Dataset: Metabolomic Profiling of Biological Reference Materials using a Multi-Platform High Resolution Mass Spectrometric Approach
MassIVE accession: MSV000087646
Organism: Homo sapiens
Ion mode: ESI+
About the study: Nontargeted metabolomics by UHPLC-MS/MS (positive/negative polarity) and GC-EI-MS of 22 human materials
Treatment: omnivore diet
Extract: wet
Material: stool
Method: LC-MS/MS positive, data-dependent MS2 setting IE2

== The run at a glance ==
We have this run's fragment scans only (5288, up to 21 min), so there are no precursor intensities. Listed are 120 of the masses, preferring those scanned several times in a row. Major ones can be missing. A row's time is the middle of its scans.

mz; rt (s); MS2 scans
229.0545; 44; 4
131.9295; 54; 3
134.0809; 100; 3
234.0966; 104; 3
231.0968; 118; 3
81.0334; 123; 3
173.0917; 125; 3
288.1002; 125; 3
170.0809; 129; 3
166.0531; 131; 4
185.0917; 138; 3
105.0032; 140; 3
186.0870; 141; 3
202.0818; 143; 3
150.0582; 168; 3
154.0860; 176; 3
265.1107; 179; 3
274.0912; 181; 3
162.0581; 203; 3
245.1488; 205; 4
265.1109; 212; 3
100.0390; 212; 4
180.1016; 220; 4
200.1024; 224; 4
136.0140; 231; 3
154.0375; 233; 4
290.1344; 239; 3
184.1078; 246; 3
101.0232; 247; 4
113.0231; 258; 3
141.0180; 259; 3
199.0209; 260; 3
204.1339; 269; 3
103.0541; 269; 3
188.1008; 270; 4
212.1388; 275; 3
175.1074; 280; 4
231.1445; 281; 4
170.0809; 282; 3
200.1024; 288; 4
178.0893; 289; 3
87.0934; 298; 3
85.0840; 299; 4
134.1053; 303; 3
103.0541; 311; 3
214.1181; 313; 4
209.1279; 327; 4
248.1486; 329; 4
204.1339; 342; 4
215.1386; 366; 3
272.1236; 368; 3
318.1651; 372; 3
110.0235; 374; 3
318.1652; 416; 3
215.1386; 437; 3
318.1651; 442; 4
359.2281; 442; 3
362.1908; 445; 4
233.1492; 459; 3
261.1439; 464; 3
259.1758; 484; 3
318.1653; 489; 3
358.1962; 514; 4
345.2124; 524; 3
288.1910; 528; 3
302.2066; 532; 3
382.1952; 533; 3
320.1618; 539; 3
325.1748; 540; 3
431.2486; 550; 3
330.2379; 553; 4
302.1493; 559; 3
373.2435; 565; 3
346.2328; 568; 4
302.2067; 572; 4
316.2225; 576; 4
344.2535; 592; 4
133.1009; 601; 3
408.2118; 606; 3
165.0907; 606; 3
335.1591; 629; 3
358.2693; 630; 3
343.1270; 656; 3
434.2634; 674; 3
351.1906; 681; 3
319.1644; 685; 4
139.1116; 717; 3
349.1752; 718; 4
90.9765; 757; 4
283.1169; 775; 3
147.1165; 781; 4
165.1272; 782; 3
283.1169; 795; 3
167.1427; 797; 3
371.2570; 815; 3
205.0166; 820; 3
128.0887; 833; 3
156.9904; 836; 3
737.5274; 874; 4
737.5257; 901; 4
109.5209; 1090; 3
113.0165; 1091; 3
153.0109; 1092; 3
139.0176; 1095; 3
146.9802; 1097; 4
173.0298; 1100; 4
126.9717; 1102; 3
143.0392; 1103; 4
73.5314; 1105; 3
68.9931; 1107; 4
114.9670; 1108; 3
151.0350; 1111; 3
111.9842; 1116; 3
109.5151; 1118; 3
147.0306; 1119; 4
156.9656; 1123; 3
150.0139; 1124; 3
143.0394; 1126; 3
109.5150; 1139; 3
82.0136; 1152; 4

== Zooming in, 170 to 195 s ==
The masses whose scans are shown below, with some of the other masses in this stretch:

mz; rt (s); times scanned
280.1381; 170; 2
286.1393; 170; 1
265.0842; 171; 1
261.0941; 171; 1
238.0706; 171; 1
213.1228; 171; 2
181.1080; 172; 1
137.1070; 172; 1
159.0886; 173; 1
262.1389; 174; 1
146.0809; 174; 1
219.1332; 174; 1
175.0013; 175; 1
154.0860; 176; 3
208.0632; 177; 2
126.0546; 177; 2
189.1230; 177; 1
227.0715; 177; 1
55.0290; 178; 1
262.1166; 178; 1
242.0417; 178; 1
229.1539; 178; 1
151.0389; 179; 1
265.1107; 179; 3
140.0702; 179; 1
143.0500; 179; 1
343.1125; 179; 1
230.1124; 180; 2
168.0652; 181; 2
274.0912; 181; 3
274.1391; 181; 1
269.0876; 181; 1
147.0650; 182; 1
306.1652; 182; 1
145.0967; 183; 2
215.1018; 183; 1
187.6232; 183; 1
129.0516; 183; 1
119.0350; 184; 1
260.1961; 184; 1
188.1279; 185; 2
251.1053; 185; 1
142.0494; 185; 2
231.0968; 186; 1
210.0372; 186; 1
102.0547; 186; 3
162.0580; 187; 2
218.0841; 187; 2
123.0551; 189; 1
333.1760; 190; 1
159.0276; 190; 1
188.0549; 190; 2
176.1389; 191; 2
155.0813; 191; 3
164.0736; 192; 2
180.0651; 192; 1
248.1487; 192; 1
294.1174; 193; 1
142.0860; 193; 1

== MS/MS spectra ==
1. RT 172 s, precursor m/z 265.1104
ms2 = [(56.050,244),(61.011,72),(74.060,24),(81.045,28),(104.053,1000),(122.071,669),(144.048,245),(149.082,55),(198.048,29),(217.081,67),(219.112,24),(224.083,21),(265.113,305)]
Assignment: Tentative composition C12H17N4OS+. A better scan would help confirm this.
Assigned peaks: 56.050 C3H6N+; 61.011 C2H5S+; 104.053 C4H10NS+; 122.071 C6H8N3+; 144.048 C6H10NOS+; 149.082 C7H9N4+; 265.113 C12H17N4OS+ precursor

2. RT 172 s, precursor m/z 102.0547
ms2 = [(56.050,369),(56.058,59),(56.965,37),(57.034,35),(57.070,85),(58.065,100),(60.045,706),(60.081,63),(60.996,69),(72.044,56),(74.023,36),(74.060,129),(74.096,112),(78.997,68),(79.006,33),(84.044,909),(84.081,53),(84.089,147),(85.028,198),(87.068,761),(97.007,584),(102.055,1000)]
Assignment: Composition C4H8NO2+; not identified further. Possibly formed in the source.
Assigned peaks: 56.050 C3H6N+ (loss of CH2O2); 58.065 C3H8N+ (loss of CO2); 60.045 C2H6NO+ (loss of C2H2O); 72.044 C3H6NO+ (loss of CH2O); 74.060 C3H8NO+ (loss of CO); 84.044 C4H6NO+ (loss of H2O); 85.028 C4H5O2+ (loss of NH3); 102.055 C4H8NO2+ precursor

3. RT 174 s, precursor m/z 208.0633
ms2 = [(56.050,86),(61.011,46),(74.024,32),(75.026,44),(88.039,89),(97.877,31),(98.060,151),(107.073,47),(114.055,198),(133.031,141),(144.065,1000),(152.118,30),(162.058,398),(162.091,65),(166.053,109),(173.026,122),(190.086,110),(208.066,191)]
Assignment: Composition C7H14NO4S+; not identified further. Likely class: Carboxylic acids and derivatives.
Assigned peaks: 56.050 C3H6N+; 61.011 C2H5S+; 75.026 C3H7S+; 88.039 C3H6NO2+; 98.060 C5H8NO+; 114.055 C5H8NO2+ (loss of C2H6O2S); 133.031 C5H9O2S+ (loss of C2H5NO2); 144.065 C6H10NO3+ (loss of CH4OS); 162.058 C6H12NO2S+ (loss of CH2O2); 166.053 C5H12NO3S+ (loss of C2H2O); 173.026 C7H9O3S+ (loss of H2O + NH3); 208.066 C7H14NO4S+ precursor

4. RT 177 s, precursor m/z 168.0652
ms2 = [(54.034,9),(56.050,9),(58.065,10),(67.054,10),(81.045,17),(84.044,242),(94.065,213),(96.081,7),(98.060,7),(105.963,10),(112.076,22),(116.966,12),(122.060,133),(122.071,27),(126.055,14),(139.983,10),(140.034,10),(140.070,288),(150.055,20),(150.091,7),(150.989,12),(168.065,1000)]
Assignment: Composition C8H10NO3+; not identified further.
Assigned peaks: 84.044 C4H6NO+ (loss of C4H4O2); 94.065 C6H8N+ (loss of C2H2O3); 112.076 C6H10NO+ (loss of C2O2); 122.060 C7H8NO+ (loss of CH2O2); 126.055 C6H8NO2+ (loss of C2H2O); 140.070 C7H10NO2+ (loss of CO); 150.055 C8H8NO2+ (loss of H2O); 168.065 C8H10NO3+ precursor

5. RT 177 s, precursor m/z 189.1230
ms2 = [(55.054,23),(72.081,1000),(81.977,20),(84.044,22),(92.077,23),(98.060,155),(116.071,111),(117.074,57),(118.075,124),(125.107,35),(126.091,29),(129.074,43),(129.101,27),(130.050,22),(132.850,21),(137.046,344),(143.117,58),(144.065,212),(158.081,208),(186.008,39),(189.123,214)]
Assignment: Likely formula C8H16N2O3 ([M+H]+, ion C8H17N2O3+).
Assigned peaks: 72.081 C4H10N+; 98.060 C5H8NO+ (loss of C3H9NO2); 116.071 C5H10NO2+ (loss of C3H7NO); 143.117 C7H15N2O+ (loss of CH2O2); 144.065 C6H10NO3+ (loss of C2H7N); 158.081 C7H12NO3+ (loss of CH5N); 189.123 C8H17N2O3+ precursor

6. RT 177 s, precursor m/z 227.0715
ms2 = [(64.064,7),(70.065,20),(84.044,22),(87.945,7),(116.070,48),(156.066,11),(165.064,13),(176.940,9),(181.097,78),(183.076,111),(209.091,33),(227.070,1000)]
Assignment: By mass alone: 70.065 C4H8N+. Formula: undetermined. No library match.

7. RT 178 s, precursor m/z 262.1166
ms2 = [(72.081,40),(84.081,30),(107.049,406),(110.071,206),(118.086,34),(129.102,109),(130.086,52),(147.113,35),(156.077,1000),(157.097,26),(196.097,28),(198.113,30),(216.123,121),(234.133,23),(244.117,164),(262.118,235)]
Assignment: By mass alone: 156.077 C6H10N3O2+, 130.086 C6H12NO2+, 129.102 C6H13N2O+, 110.071 C5H8N3+, 107.049 C7H7O+. Formula: undetermined. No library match.

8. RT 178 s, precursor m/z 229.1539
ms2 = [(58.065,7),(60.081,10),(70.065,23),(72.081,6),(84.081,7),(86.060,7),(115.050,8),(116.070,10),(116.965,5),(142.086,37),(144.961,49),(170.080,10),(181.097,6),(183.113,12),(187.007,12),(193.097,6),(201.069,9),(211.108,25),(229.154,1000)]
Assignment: Tentative composition C11H21N2O3+. A better scan would help confirm this.
Chance of each structure: 0.07 Tmap, CC(C(=O)N1CCCC1C(=O)[O-])[N+](C)(C)C as [M]+; 0.05 C[N+](C)(C)CC(=O)N1CCCC1CC(=O)O as [M]+ (in silico); 0.88 other
Assigned peaks: 58.065 C3H8N+; 60.081 C3H10N+; 70.065 C4H8N+; 72.081 C4H10N+; 84.081 C5H10N+; 86.060 C4H8NO+; 115.050 C4H7N2O2+; 116.070 C5H10NO2+; 142.086 C7H12NO2+ (loss of C4H9NO); 170.080 C8H12NO3+ (loss of C3H9N); 181.097 C9H13N2O2+; 183.113 C9H15N2O2+ (loss of C2H6O); 229.154 C11H21N2O3+ precursor

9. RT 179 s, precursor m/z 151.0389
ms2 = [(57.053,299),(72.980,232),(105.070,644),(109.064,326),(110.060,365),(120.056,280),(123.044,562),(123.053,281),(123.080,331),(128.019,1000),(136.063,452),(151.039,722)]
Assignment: Tentative composition C8H7O3+. Another ion of the same compound would help confirm this.

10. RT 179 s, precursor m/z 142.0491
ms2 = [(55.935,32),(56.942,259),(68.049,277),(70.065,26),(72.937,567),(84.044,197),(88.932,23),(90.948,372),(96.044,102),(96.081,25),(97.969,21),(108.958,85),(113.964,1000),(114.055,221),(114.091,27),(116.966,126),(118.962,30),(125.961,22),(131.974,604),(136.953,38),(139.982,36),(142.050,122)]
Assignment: Tentative composition C6H8NO3+. Another ion of the same compound would help confirm this. Much of the strong signal is not assigned to this ion.

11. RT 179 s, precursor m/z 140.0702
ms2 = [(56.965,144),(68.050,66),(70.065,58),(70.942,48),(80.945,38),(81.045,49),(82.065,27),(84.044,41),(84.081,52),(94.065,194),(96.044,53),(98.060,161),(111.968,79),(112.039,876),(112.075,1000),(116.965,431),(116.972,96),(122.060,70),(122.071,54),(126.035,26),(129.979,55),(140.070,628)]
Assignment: Composition C7H10NO2+; not identified further.
Assigned peaks: 68.050 C4H6N+ (loss of C3H4O2); 70.065 C4H8N+ (loss of C3H2O2); 84.044 C4H6NO+ (loss of C3H4O); 84.081 C5H10N+ (loss of C2O2); 94.065 C6H8N+ (loss of CH2O2); 96.044 C5H6NO+ (loss of C2H4O); 98.060 C5H8NO+ (loss of C2H2O); 112.039 C5H6NO2+ (loss of C2H4); 112.075 C6H10NO+ (loss of CO); 122.060 C7H8NO+ (loss of H2O); 140.070 C7H10NO2+ precursor

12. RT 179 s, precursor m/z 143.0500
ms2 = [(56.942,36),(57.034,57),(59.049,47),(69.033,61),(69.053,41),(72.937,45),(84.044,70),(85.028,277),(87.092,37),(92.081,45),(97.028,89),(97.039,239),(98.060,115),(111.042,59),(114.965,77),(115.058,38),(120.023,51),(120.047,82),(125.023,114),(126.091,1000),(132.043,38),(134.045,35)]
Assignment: Formula: undetermined. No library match.

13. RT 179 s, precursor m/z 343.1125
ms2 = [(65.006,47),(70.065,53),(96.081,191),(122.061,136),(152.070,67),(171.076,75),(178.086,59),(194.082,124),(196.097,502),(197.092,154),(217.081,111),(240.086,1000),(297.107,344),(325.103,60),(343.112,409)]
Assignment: Tentative composition C14H19N2O8+.
Assigned peaks: 70.065 C4H8N+; 96.081 C6H10N+; 122.061 C7H8NO+; 152.070 C8H10NO2+; 171.076 C7H11N2O3+; 178.086 C10H12NO2+; 194.082 C10H12NO3+; 196.097 C10H14NO3+; 197.092 C9H13N2O3+; 217.081 C8H13N2O5+; 240.086 C11H14NO5+; 297.107 C13H17N2O6+ (loss of CH2O2); 325.103 C14H17N2O7+ (loss of H2O); 343.112 C14H19N2O8+ precursor

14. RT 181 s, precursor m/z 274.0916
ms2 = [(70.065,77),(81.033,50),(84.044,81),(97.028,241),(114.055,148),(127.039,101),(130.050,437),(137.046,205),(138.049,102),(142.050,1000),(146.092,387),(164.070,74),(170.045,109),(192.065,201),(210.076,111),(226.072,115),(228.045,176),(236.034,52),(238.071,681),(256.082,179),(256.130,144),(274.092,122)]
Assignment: Tentative composition C11H16NO7+.
Assigned peaks: 70.065 C4H8N+; 81.033 C5H5O+; 84.044 C4H6NO+; 97.028 C5H5O2+; 114.055 C5H8NO2+; 127.039 C6H7O3+; 130.050 C5H8NO3+; 142.050 C6H8NO3+; 164.070 C9H10NO2+; 170.045 C7H8NO4+; 192.065 C10H10NO3+; 210.076 C10H12NO4+ (loss of CH2O2 + H2O); 238.071 C11H12NO5+ (loss of 2 H2O); 274.092 C11H16NO7+ precursor

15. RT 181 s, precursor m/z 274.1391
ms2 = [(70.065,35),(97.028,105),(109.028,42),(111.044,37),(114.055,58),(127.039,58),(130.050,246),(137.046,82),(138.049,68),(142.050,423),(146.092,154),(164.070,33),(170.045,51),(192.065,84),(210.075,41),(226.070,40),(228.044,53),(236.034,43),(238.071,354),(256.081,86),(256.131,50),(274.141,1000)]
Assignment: Tentative composition C11H20N3O5+. Another ion of the same compound would help confirm this.
Assigned peaks: 70.065 C4H8N+; 97.028 C5H5O2+; 109.028 C6H5O2+; 111.044 C6H7O2+; 114.055 C5H8NO2+; 127.039 C6H7O3+; 130.050 C5H8NO3+; 142.050 C6H8NO3+; 146.092 C5H12N3O2+; 164.070 C9H10NO2+; 170.045 C7H8NO4+; 192.065 C10H10NO3+; 210.075 C10H12NO4+; 274.141 C11H20N3O5+ precursor

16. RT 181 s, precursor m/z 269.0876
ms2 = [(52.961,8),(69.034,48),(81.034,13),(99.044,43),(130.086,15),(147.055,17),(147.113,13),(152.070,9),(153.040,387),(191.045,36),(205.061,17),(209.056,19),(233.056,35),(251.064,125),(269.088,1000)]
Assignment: Likely formula C10H12N4O5 ([M+H]+, ion C10H13N4O5+).
Chance of each structure for C10H12N4O5 [M+H]+: 0.05 O=c1[nH]c(=O)c2ncn(C3CC(O)C(CO)O3)c2[nH]1; 0.04 O=c1[nH]c2nc[nH]c2c(=O)n1C1CC(O)C(CO)O1; 0.04 Oxetanocin X, OCC1OC(n2cnc3c(O)nc(O)nc32)C1CO; 0.03 O=c1[nH]cnc2c1[nH]c(=O)n2C1CC(O)C(CO)O1; 0.84 other
Assigned peaks: 69.034 C4H5O+; 99.044 C5H7O2+; 147.055 C8H7N2O+; 153.040 C5H5N4O2+; 191.045 C9H7N2O3+ (loss of CH6N2O2); 209.056 C9H9N2O4+ (loss of CH4N2O); 269.088 C10H13N4O5+ precursor

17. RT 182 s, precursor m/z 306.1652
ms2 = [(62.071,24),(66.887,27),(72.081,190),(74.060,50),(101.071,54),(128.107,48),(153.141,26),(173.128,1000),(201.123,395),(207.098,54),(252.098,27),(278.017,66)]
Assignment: Likely formula C12H23N3O6 ([M+H]+, ion C12H24N3O6+). Likely class: Polypeptides.
Chance of each structure for C12H23N3O6 [M+H]+: 0.49 Thr-Val-Ser, CC(C)C(NC(=O)C(N)C(C)O)C(=O)NC(CO)C(=O)O; 0.51 other
Assigned peaks: 72.081 C4H10N+; 74.060 C3H8NO+; 101.071 C4H9N2O+; 128.107 C7H14NO+; 173.128 C8H17N2O2+; 201.123 C9H17N2O3+; 207.098 C7H15N2O5+ (loss of C5H9NO)

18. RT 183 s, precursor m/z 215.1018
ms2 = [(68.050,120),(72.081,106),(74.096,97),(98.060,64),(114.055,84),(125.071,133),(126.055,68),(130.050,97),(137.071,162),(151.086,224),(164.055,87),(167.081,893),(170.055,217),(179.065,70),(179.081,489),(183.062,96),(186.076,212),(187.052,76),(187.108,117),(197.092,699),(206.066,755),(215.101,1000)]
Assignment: Tentative composition C9H15N2O4+.
Assigned peaks: 68.050 C4H6N+; 72.081 C4H10N+; 74.096 C4H12N+; 98.060 C5H8NO+; 114.055 C5H8NO2+; 125.071 C6H9N2O+ (loss of C3H6O3); 126.055 C6H8NO2+ (loss of C3H7NO2); 130.050 C5H8NO3+ (loss of C4H7NO); 137.071 C7H9N2O+ (loss of C2H6O3); 151.086 C8H11N2O+ (loss of CH2O2 + H2O); 167.081 C8H11N2O2+ (loss of CH4O2); 179.081 C9H11N2O2+ (loss of 2 H2O); 186.076 C8H12NO4+ (loss of CH3N); 187.108 C8H15N2O3+ (loss of CO); 197.092 C9H13N2O3+ (loss of H2O); 215.101 C9H15N2O4+ precursor

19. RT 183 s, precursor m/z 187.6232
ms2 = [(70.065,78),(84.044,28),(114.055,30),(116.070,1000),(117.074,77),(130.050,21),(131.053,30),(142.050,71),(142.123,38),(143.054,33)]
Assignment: Formula: undetermined. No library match.

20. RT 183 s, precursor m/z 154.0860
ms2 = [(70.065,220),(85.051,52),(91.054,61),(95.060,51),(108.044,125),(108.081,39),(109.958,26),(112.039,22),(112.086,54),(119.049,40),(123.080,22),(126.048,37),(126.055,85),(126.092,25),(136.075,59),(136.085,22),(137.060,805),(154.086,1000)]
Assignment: Composition C8H12NO2+; not identified further.
Assigned peaks: 70.065 C4H8N+ (loss of C4H4O2); 91.054 C7H7+ (loss of CH5NO2); 108.044 C6H6NO+ (loss of C2H6O); 108.081 C7H10N+ (loss of CH2O2); 119.049 C8H7O+ (loss of H2O + NH3); 126.055 C6H8NO2+ (loss of C2H4); 136.075 C8H10NO+ (loss of H2O); 137.060 C8H9O2+ (loss of NH3); 154.086 C8H12NO2+ precursor

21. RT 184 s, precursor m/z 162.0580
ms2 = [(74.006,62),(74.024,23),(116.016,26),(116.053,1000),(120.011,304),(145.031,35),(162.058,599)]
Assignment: Tentatively S-allyl-L-cysteine, C=CCSCC(N)C(=O)O (C6H11NO2S, [M+H]+). Likely class: Carboxylic acids and derivatives.
Chance of each structure for C6H11NO2S [M+H]+: 0.58 S-allyl-L-cysteine, C=CCSCC(N)C(=O)O; 0.05 6-methylthiomorpholine-3-carboxylic acid, CC1CNC(C(=O)O)CS1; 0.03 5-methylthiomorpholine-3-carboxylic acid, CC1CSCC(C(=O)O)N1; 0.34 other
Assigned peaks: 74.006 C2H4NS+ (loss of C4H8O2); 116.053 C5H10NS+ (loss of CH2O2); 120.011 C3H6NO2S+ (loss of C3H6); 162.058 C6H12NO2S+ precursor

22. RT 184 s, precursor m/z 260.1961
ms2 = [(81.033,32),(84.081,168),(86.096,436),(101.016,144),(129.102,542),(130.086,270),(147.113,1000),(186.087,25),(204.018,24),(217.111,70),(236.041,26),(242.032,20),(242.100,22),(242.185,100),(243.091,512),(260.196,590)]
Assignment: Likely formula C12H25N3O3 ([M+H]+, ion C12H26N3O3+). Likely class: Carboxylic acids and derivatives.
Chance of each structure for C12H25N3O3 [M+H]+: 0.20 isoleucyl-lysine, CCC(C)C(N)C(=O)NC(CCCCN)C(=O)O; 0.12 leucyllysine, CC(C)CC(N)C(=O)NC(CCCCN)C(=O)O; 0.68 other
Assigned peaks: 84.081 C5H10N+; 86.096 C5H12N+; 129.102 C6H13N2O+; 130.086 C6H12NO2+; 147.113 C6H15N2O2+; 260.196 C12H26N3O3+ precursor

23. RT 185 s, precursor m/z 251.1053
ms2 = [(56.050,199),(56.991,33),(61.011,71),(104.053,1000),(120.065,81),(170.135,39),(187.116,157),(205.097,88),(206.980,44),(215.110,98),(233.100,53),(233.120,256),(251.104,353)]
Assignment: Ranked ion formulas (unconfirmed): C9H19N2O4S+ 0.67. If right, neutral C9H18N2O4S, [M+H]+. Under C9H19N2O4S+: fragments: 120.065 C4H10NO3+, 104.053 C4H10NS+, 61.011 C2H5S+, 56.050 C3H6N+. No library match.

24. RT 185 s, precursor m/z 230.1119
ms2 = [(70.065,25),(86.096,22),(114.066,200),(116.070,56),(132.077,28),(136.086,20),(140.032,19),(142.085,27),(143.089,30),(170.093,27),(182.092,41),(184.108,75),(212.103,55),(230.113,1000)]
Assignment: By mass alone: 116.070 C5H10NO2+, 114.066 C4H8N3O+, 86.096 C5H12N+, 70.065 C4H8N+. Formula: undetermined. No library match.

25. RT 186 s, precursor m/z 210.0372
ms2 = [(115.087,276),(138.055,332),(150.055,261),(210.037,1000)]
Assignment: Composition C7H9NNaO5+; not identified further. Another ion of the same compound would help confirm this.

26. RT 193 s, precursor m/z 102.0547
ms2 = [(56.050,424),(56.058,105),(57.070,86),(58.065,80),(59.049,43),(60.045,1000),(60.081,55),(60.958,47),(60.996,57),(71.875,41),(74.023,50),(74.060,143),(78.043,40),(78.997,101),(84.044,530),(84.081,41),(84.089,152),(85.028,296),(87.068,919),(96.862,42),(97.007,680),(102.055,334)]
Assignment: Composition C4H8NO2+; not identified further. Possibly formed in the source.
Assigned peaks: 56.050 C3H6N+ (loss of CH2O2); 58.065 C3H8N+ (loss of CO2); 59.049 C3H7O+ (loss of HNCO); 60.045 C2H6NO+ (loss of C2H2O); 74.023 C2H4NO2+ (loss of C2H4); 74.060 C3H8NO+ (loss of CO); 84.044 C4H6NO+ (loss of H2O); 85.028 C4H5O2+ (loss of NH3); 102.055 C4H8NO2+ precursor

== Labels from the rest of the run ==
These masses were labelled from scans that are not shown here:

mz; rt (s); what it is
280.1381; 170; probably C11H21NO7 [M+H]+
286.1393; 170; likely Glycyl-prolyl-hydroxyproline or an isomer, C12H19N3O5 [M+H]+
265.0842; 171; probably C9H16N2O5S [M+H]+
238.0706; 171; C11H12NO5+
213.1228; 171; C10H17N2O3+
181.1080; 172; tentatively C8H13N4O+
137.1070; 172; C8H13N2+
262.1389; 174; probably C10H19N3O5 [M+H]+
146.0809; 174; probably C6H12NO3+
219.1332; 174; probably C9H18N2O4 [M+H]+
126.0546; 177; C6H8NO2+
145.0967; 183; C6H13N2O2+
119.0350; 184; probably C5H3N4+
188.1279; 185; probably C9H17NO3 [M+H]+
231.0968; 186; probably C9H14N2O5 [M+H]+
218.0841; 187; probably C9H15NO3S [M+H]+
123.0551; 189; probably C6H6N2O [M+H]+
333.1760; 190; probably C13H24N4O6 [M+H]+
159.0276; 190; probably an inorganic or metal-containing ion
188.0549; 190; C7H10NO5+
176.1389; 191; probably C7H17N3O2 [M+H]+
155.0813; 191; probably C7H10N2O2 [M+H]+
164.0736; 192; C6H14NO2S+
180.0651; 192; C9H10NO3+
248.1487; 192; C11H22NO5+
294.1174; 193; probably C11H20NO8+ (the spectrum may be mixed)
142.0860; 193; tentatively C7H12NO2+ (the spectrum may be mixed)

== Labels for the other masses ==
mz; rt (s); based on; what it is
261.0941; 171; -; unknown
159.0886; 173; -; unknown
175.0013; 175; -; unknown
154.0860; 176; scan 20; C8H12NO2+
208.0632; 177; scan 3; C7H14NO4S+
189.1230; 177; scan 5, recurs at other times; probably C8H16N2O3 [M+H]+ (perhaps background, or a peak's tail)
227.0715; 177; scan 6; unknown
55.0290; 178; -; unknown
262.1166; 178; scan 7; unknown
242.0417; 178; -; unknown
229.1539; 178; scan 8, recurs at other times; tentatively C11H21N2O3+ (perhaps background, or a peak's tail)
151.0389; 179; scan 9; tentatively C8H7O3+
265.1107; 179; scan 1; tentatively C12H17N4OS+
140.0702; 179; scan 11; C7H10NO2+
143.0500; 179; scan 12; unknown
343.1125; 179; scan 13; tentatively C14H19N2O8+
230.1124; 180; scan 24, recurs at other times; unknown (perhaps background, or a peak's tail)
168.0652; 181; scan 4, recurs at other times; C8H10NO3+ (perhaps background, or a peak's tail)
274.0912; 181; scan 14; tentatively C11H16NO7+
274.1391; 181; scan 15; tentatively C11H20N3O5+
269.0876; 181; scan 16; probably C10H12N4O5 [M+H]+
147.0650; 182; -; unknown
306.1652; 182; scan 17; probably C12H23N3O6 [M+H]+
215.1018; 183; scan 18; tentatively C9H15N2O4+
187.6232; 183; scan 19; unknown
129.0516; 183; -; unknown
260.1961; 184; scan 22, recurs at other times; probably C12H25N3O3 [M+H]+ (perhaps background, or a peak's tail)
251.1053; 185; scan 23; unknown
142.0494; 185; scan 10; tentatively C6H8NO3+ (the spectrum may be mixed)
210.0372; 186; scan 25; probably C7H9NNaO5+
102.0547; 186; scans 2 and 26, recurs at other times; C4H8NO2+ (perhaps background, or a peak's tail)
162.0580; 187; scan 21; tentatively S-allyl-L-cysteine, C6H11NO2S [M+H]+